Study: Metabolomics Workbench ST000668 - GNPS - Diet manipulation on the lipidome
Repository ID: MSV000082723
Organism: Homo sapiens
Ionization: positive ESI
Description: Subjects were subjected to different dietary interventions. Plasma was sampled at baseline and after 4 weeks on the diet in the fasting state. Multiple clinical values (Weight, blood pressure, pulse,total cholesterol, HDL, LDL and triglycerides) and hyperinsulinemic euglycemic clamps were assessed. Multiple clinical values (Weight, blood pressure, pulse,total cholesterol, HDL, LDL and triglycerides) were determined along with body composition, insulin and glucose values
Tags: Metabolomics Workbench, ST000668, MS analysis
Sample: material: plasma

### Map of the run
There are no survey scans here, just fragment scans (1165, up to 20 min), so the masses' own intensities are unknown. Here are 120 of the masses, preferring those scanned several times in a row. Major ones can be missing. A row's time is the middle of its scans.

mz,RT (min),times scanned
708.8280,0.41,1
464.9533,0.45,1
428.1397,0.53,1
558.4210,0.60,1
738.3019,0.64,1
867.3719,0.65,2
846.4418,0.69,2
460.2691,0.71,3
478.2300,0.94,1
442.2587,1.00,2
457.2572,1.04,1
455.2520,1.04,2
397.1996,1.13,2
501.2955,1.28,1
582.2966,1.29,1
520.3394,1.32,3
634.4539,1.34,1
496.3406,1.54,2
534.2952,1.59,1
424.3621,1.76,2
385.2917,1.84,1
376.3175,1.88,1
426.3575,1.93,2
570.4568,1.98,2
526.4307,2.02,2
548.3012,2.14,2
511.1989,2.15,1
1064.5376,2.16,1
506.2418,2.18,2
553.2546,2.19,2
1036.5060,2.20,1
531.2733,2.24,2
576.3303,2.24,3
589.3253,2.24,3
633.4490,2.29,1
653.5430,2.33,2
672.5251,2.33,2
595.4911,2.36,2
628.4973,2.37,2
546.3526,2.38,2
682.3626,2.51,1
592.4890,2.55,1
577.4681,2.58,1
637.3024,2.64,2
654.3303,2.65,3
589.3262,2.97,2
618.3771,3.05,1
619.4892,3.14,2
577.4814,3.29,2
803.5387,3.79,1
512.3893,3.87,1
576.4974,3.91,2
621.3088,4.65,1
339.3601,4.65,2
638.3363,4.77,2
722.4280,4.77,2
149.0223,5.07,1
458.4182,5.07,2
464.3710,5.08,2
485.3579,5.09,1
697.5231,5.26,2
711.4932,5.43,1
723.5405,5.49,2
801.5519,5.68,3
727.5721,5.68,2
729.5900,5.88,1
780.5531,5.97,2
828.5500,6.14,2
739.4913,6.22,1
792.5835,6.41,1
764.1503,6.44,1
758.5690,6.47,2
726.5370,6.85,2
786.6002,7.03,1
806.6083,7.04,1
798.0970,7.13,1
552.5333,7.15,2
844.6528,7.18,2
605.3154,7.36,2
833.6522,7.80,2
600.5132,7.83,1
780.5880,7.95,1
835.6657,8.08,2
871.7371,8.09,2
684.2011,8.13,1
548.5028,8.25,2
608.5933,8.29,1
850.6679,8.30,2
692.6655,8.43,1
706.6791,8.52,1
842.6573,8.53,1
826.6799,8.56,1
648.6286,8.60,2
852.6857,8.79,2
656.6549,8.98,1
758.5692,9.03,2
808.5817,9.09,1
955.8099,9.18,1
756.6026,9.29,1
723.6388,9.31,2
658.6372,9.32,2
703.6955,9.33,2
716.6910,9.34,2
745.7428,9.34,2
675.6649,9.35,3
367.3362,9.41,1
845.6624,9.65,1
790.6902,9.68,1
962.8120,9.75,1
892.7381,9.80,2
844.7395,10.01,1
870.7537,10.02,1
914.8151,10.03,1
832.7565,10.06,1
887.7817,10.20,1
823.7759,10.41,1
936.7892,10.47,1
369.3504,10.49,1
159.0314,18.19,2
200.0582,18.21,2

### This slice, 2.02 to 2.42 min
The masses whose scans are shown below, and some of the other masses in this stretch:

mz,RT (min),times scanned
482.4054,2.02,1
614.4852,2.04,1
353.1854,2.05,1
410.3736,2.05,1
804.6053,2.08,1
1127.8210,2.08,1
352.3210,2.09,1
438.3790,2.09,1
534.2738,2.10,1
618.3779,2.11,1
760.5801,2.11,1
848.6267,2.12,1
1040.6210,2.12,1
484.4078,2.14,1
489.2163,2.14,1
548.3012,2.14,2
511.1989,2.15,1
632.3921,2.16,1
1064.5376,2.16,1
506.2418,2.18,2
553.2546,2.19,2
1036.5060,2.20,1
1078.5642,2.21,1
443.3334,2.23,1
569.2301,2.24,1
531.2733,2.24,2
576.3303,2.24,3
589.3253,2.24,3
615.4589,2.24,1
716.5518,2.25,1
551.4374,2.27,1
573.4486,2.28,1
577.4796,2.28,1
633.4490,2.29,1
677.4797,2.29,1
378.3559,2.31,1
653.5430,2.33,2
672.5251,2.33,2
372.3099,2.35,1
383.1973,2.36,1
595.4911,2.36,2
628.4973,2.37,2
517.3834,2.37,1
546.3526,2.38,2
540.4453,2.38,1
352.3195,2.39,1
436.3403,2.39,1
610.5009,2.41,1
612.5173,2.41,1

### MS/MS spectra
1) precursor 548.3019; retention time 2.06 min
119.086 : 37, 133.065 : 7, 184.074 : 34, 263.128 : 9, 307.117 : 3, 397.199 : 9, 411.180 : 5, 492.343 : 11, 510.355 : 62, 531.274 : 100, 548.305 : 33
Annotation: Neutral losses: NH3 to 531.274. Low-mass fragments fit 119.086 C9H11+.

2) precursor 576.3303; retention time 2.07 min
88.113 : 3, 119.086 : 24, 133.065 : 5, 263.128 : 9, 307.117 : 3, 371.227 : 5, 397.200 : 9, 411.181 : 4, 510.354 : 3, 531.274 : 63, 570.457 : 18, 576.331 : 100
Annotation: Neutral losses: C2H7N to 531.274. Low-mass fragments fit 119.086 C9H11+. Candidate ion formulas, none certain: C35H46NO6+ 0.11.

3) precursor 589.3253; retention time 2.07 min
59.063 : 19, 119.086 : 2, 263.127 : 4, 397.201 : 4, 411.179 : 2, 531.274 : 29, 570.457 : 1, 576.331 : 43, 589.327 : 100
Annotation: Tentative composition C35H45N2O6+. Another ion of the same compound would help confirm this.

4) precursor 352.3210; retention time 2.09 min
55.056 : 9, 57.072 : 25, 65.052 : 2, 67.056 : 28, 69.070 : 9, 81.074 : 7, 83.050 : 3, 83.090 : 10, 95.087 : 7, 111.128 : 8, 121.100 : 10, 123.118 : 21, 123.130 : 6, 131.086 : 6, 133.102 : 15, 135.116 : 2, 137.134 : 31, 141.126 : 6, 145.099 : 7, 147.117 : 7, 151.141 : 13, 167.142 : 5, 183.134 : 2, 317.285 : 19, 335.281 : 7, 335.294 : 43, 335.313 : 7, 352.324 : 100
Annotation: Neutral losses: NH3 to 335.294, H2O + NH3 to 317.285. Low-mass fragments fit 147.117 C11H15+, 133.102 C10H13+, 131.086 C10H11+, 123.118 C9H15+, 83.050 C5H7O+, 69.070 C5H9+.

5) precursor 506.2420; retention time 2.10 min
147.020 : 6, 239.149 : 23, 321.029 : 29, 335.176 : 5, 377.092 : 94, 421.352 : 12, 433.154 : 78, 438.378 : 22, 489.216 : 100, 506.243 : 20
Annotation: Likely formula C23H38O7P2 ([M+NH4]+, ion C23H42NO7P2+).
Structure candidates for C23H38O7P2 [M+NH4]+, most likely first:
  0.18 CC(C)(C)c1cc(C(C)(C)C)c(OP2OCC3(CO2)COP(=O)(O)OC3)c(C(C)(C)C)c1 (in silico)
  0.82 other
Peak assignments:
  147.020: C5H8O3P+
  321.029: C11H15O7P2+ loss of C12H27N
  377.092: C15H23O7P2+ loss of C8H19N
  433.154: C19H31O7P2+ loss of C4H11N
  489.216: C23H39O7P2+ loss of NH3
  506.243: precursor

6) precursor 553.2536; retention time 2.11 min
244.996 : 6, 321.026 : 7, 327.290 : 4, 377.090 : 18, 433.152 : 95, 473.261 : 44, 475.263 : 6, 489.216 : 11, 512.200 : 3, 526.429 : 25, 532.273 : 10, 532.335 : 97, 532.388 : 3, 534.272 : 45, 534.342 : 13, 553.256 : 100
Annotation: Tentative composition C33H38NaO6+. Another ion of the same compound would help confirm this. Some main peaks are unassigned, so the spectrum may be mixed.

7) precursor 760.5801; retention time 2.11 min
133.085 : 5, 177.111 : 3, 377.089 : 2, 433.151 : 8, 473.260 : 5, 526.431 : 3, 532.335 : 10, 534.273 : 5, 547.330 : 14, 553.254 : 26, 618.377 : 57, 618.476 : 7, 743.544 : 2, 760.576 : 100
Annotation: Tentative composition C38H82NO13+.

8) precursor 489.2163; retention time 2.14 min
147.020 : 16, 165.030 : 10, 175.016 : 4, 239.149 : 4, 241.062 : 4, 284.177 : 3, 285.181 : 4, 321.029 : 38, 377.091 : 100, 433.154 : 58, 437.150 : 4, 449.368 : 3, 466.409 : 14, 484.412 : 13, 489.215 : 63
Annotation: Elutes with scan 5, and the two masses fit one molecule, C23H38O7P2, as [M+NH4]+ there and [M+H]+ here. So this ion is probably C23H39O7P2+.
Peak assignments:
  147.020: C5H8O3P+
  165.030: C5H10O4P+
  321.029: C11H15O7P2+ loss of C12H24
  377.091: C15H23O7P2+ loss of C8H16
  433.154: C19H31O7P2+ loss of C4H8
  489.215: precursor

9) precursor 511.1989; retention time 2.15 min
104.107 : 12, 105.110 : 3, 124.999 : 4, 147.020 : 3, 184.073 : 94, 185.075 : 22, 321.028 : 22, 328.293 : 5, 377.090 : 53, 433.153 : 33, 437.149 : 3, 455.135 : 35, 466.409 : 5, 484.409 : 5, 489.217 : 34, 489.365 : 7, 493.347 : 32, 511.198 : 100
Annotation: Elutes with scan 5, and the two masses fit one molecule, C23H38O7P2, as [M+NH4]+ there and [M+Na]+ here. Going by this scan only: Neutral losses: C4H8 to 455.135, C6H6 to 433.153. Low-mass fragments fit 104.107 C5H14NO+.

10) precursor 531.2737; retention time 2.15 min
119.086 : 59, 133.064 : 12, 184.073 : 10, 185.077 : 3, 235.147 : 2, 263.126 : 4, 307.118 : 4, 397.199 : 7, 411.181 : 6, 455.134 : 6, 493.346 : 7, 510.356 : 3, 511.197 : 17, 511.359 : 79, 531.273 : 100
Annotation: Tentative composition C33H39O6+. Another ion of the same compound would help confirm this.

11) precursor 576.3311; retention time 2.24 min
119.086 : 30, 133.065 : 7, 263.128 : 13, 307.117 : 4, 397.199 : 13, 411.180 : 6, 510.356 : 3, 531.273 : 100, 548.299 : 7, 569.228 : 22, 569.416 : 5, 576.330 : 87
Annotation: Neutral losses: C2H7N to 531.273. Low-mass fragments fit 119.086 C9H11+. Candidate ion formulas, none certain: C35H46NO6+ 0.15; C28H51NO9P+ 0.11.

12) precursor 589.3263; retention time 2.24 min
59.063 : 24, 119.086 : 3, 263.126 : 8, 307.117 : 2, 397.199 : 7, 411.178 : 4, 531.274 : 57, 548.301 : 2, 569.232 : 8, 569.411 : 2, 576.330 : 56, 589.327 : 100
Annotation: Tentative composition C35H45N2O6+. Another ion of the same compound would help confirm this.

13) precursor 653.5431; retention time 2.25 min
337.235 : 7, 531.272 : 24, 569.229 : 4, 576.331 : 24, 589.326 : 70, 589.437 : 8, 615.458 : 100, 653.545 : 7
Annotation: Tentative composition C38H73N2O6+. Another ion of the same compound would help confirm this. Some main peaks are unassigned, so the spectrum may be mixed.

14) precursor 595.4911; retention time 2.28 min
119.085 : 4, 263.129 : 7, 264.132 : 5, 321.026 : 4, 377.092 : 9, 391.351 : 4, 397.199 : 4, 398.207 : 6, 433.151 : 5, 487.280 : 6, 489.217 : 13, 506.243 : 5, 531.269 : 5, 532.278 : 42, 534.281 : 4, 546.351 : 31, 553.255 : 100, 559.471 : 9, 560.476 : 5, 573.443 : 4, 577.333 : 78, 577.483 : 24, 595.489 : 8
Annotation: Tentative composition C36H67O6+. Another ion of the same compound would help confirm this. Some main peaks are unassigned, so the spectrum may be mixed.

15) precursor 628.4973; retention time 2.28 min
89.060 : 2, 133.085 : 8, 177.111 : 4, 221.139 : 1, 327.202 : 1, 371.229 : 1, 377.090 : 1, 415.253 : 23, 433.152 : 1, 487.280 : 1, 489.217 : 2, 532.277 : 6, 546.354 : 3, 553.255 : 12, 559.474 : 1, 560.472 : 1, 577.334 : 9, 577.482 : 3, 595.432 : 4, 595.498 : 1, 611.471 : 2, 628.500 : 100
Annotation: [M+NH4]+ of C32H66O10; a weak lead is CCCCCCCCCCCCCCOCCOCCOCCOCCOCCOCCOCCOCCOCCO or something close to it.

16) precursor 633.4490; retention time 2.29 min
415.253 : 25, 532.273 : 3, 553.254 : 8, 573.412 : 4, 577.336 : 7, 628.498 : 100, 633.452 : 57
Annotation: Comes out with scan 15, and together they fit one molecule, C32H66O10, as [M+NH4]+ there and [M+Na]+ here. The ion is then C32H66NaO10+.

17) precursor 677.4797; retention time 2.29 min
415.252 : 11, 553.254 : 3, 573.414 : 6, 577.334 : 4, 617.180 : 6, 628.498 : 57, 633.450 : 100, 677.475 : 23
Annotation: Likely formula C34H70O11 ([M+Na]+, ion C34H70NaO11+). Another ion of the same compound would help confirm this.
Peak assignments:
  415.252: C18H39O10+
  633.450: C32H66NaO10+ loss of C2H4O
  677.475: precursor

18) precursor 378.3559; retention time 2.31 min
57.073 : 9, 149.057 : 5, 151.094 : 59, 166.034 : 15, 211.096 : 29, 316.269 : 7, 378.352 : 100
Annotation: Tentative composition C21H48NO4+. This scan alone may not settle the call.

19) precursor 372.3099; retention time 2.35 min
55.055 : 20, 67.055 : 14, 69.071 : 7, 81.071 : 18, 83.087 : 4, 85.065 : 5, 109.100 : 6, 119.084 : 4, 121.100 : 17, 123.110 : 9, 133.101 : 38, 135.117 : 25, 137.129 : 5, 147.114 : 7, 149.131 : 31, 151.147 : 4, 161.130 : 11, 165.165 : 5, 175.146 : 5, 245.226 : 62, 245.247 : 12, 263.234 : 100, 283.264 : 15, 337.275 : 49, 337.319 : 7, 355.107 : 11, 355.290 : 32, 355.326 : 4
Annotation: Composition C21H42NO4+; not identified further.
Peak assignments:
  55.055: C4H7+
  67.055: C5H7+
  81.071: C6H9+
  85.065: C5H9O+
  109.100: C8H13+
  119.084: C9H11+
  121.100: C9H13+
  133.101: C10H13+
  135.117: C10H15+
  165.165: C12H21+
  245.226: C18H29+
  245.247: C15H33O2+ loss of C6H9NO2
  283.264: C18H35O2+ loss of C3H7NO2
  337.275: C21H37O3+ loss of H2O + NH3

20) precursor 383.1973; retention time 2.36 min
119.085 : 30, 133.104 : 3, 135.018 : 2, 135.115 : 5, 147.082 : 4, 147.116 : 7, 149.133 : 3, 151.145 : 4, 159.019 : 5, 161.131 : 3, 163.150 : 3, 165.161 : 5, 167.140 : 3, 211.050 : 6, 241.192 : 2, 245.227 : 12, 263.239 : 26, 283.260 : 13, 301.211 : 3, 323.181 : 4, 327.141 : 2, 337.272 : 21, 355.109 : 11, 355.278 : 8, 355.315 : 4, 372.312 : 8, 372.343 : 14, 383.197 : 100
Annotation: Low-mass fragments fit 149.133 C11H17+, 119.085 C9H11+.

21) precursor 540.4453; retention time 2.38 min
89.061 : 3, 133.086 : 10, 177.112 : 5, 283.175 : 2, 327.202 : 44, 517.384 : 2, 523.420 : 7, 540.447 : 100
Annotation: Likely formula C28H58O8 ([M+NH4]+, ion C28H62NO8+).
Structure candidates for C28H58O8 [M+NH4]+, most likely first:
  0.26 CCCCCCCCCCCCCCOCCOCCOCCOCCOCCOCCOCCO
  0.06 CCCCCCCCCCCCC(C)OCCOCCOCCOCCOCCOCCOCCO (in silico)
  0.68 other
Peak assignments:
  327.202: C14H31O8+
  523.420: C28H59O8+ loss of NH3
  540.447: precursor

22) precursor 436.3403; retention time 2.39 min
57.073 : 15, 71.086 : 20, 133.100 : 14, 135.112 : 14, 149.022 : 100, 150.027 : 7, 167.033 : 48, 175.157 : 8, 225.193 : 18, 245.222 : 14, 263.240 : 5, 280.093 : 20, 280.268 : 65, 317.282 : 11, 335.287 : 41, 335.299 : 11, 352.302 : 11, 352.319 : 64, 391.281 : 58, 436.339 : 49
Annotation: Tentative composition C26H46NO4+.

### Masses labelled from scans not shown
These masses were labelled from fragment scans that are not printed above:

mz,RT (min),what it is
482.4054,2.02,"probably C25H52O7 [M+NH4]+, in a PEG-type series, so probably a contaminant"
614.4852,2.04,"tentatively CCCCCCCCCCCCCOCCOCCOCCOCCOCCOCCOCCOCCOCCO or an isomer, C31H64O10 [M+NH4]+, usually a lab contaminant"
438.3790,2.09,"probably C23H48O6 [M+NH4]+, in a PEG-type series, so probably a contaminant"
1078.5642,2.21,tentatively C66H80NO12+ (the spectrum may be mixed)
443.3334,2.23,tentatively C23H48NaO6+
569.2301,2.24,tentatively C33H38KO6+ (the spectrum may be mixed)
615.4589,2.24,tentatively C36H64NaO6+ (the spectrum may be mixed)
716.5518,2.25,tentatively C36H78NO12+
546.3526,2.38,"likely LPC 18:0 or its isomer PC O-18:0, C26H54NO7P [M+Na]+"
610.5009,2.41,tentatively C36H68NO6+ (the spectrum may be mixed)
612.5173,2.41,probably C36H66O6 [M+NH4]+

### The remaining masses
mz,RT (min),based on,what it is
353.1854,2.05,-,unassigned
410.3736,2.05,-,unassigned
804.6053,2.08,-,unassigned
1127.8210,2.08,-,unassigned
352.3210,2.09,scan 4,unassigned
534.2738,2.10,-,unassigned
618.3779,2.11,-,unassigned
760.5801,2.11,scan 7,tentatively C38H82NO13+
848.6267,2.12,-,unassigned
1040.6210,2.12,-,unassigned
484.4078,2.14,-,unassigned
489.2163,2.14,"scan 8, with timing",probably [M+H]+ of the molecule that gives 506.2418 (C23H38O7P2)
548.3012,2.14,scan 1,unassigned
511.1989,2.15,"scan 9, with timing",probably [M+Na]+ of the molecule that gives 506.2418 (C23H38O7P2)
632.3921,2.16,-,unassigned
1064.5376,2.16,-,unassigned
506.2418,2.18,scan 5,probably C23H38O7P2 [M+NH4]+
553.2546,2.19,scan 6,tentatively C33H38NaO6+ (the spectrum may be mixed)
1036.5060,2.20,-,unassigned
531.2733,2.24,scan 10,tentatively C33H39O6+
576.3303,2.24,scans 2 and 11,unassigned
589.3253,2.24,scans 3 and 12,tentatively C35H45N2O6+
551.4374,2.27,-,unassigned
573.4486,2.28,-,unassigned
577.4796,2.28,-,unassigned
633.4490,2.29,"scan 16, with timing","probably [M+Na]+ of the molecule that gives 628.4973 (tentatively CCCCCCCCCCCCCCOCCOCCOCCOCCOCCOCCOCCOCCOCCO or an isomer), usually a lab contaminant"
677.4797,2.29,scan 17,probably C34H70O11 [M+Na]+
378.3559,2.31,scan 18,tentatively C21H48NO4+
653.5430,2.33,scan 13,tentatively C38H73N2O6+ (the spectrum may be mixed)
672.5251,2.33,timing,probably [M+NH4]+ of the molecule that gives 677.4797 (C34H70O11)
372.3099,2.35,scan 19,C21H42NO4+
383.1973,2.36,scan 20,unassigned
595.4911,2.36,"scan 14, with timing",probably [M+H]+ of the molecule that gives 612.5173 (C36H66O6)
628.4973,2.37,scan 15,"tentatively CCCCCCCCCCCCCCOCCOCCOCCOCCOCCOCCOCCOCCOCCO or an isomer, C32H66O10 [M+NH4]+, usually a lab contaminant"
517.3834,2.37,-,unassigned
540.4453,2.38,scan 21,probably C28H58O8 [M+NH4]+
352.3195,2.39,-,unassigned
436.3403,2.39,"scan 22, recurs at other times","tentatively C26H46NO4+ (perhaps background, or a peak's tail)"

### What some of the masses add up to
- At 2.18 min, 3 masses probably come from one molecule, C23H38O7P2: 506.2418 [M+NH4]+, 489.2163 [M+H]+ and 511.1989 [M+Na]+.
- At 2.29 min, 2 masses probably come from one molecule, C34H70O11: 677.4797 [M+Na]+ and 672.5251 [M+NH4]+.
- At 2.37 min, 2 masses probably come from one molecule, tentatively CCCCCCCCCCCCCCOCCOCCOCCOCCOCCOCCOCCOCCOCCO or an isomer (C32H66O10), usually a lab contaminant: 628.4973 [M+NH4]+ and 633.4490 [M+Na]+.
- At 2.41 min, 2 masses probably come from one molecule, C36H66O6: 612.5173 [M+NH4]+ and 595.4911 [M+H]+.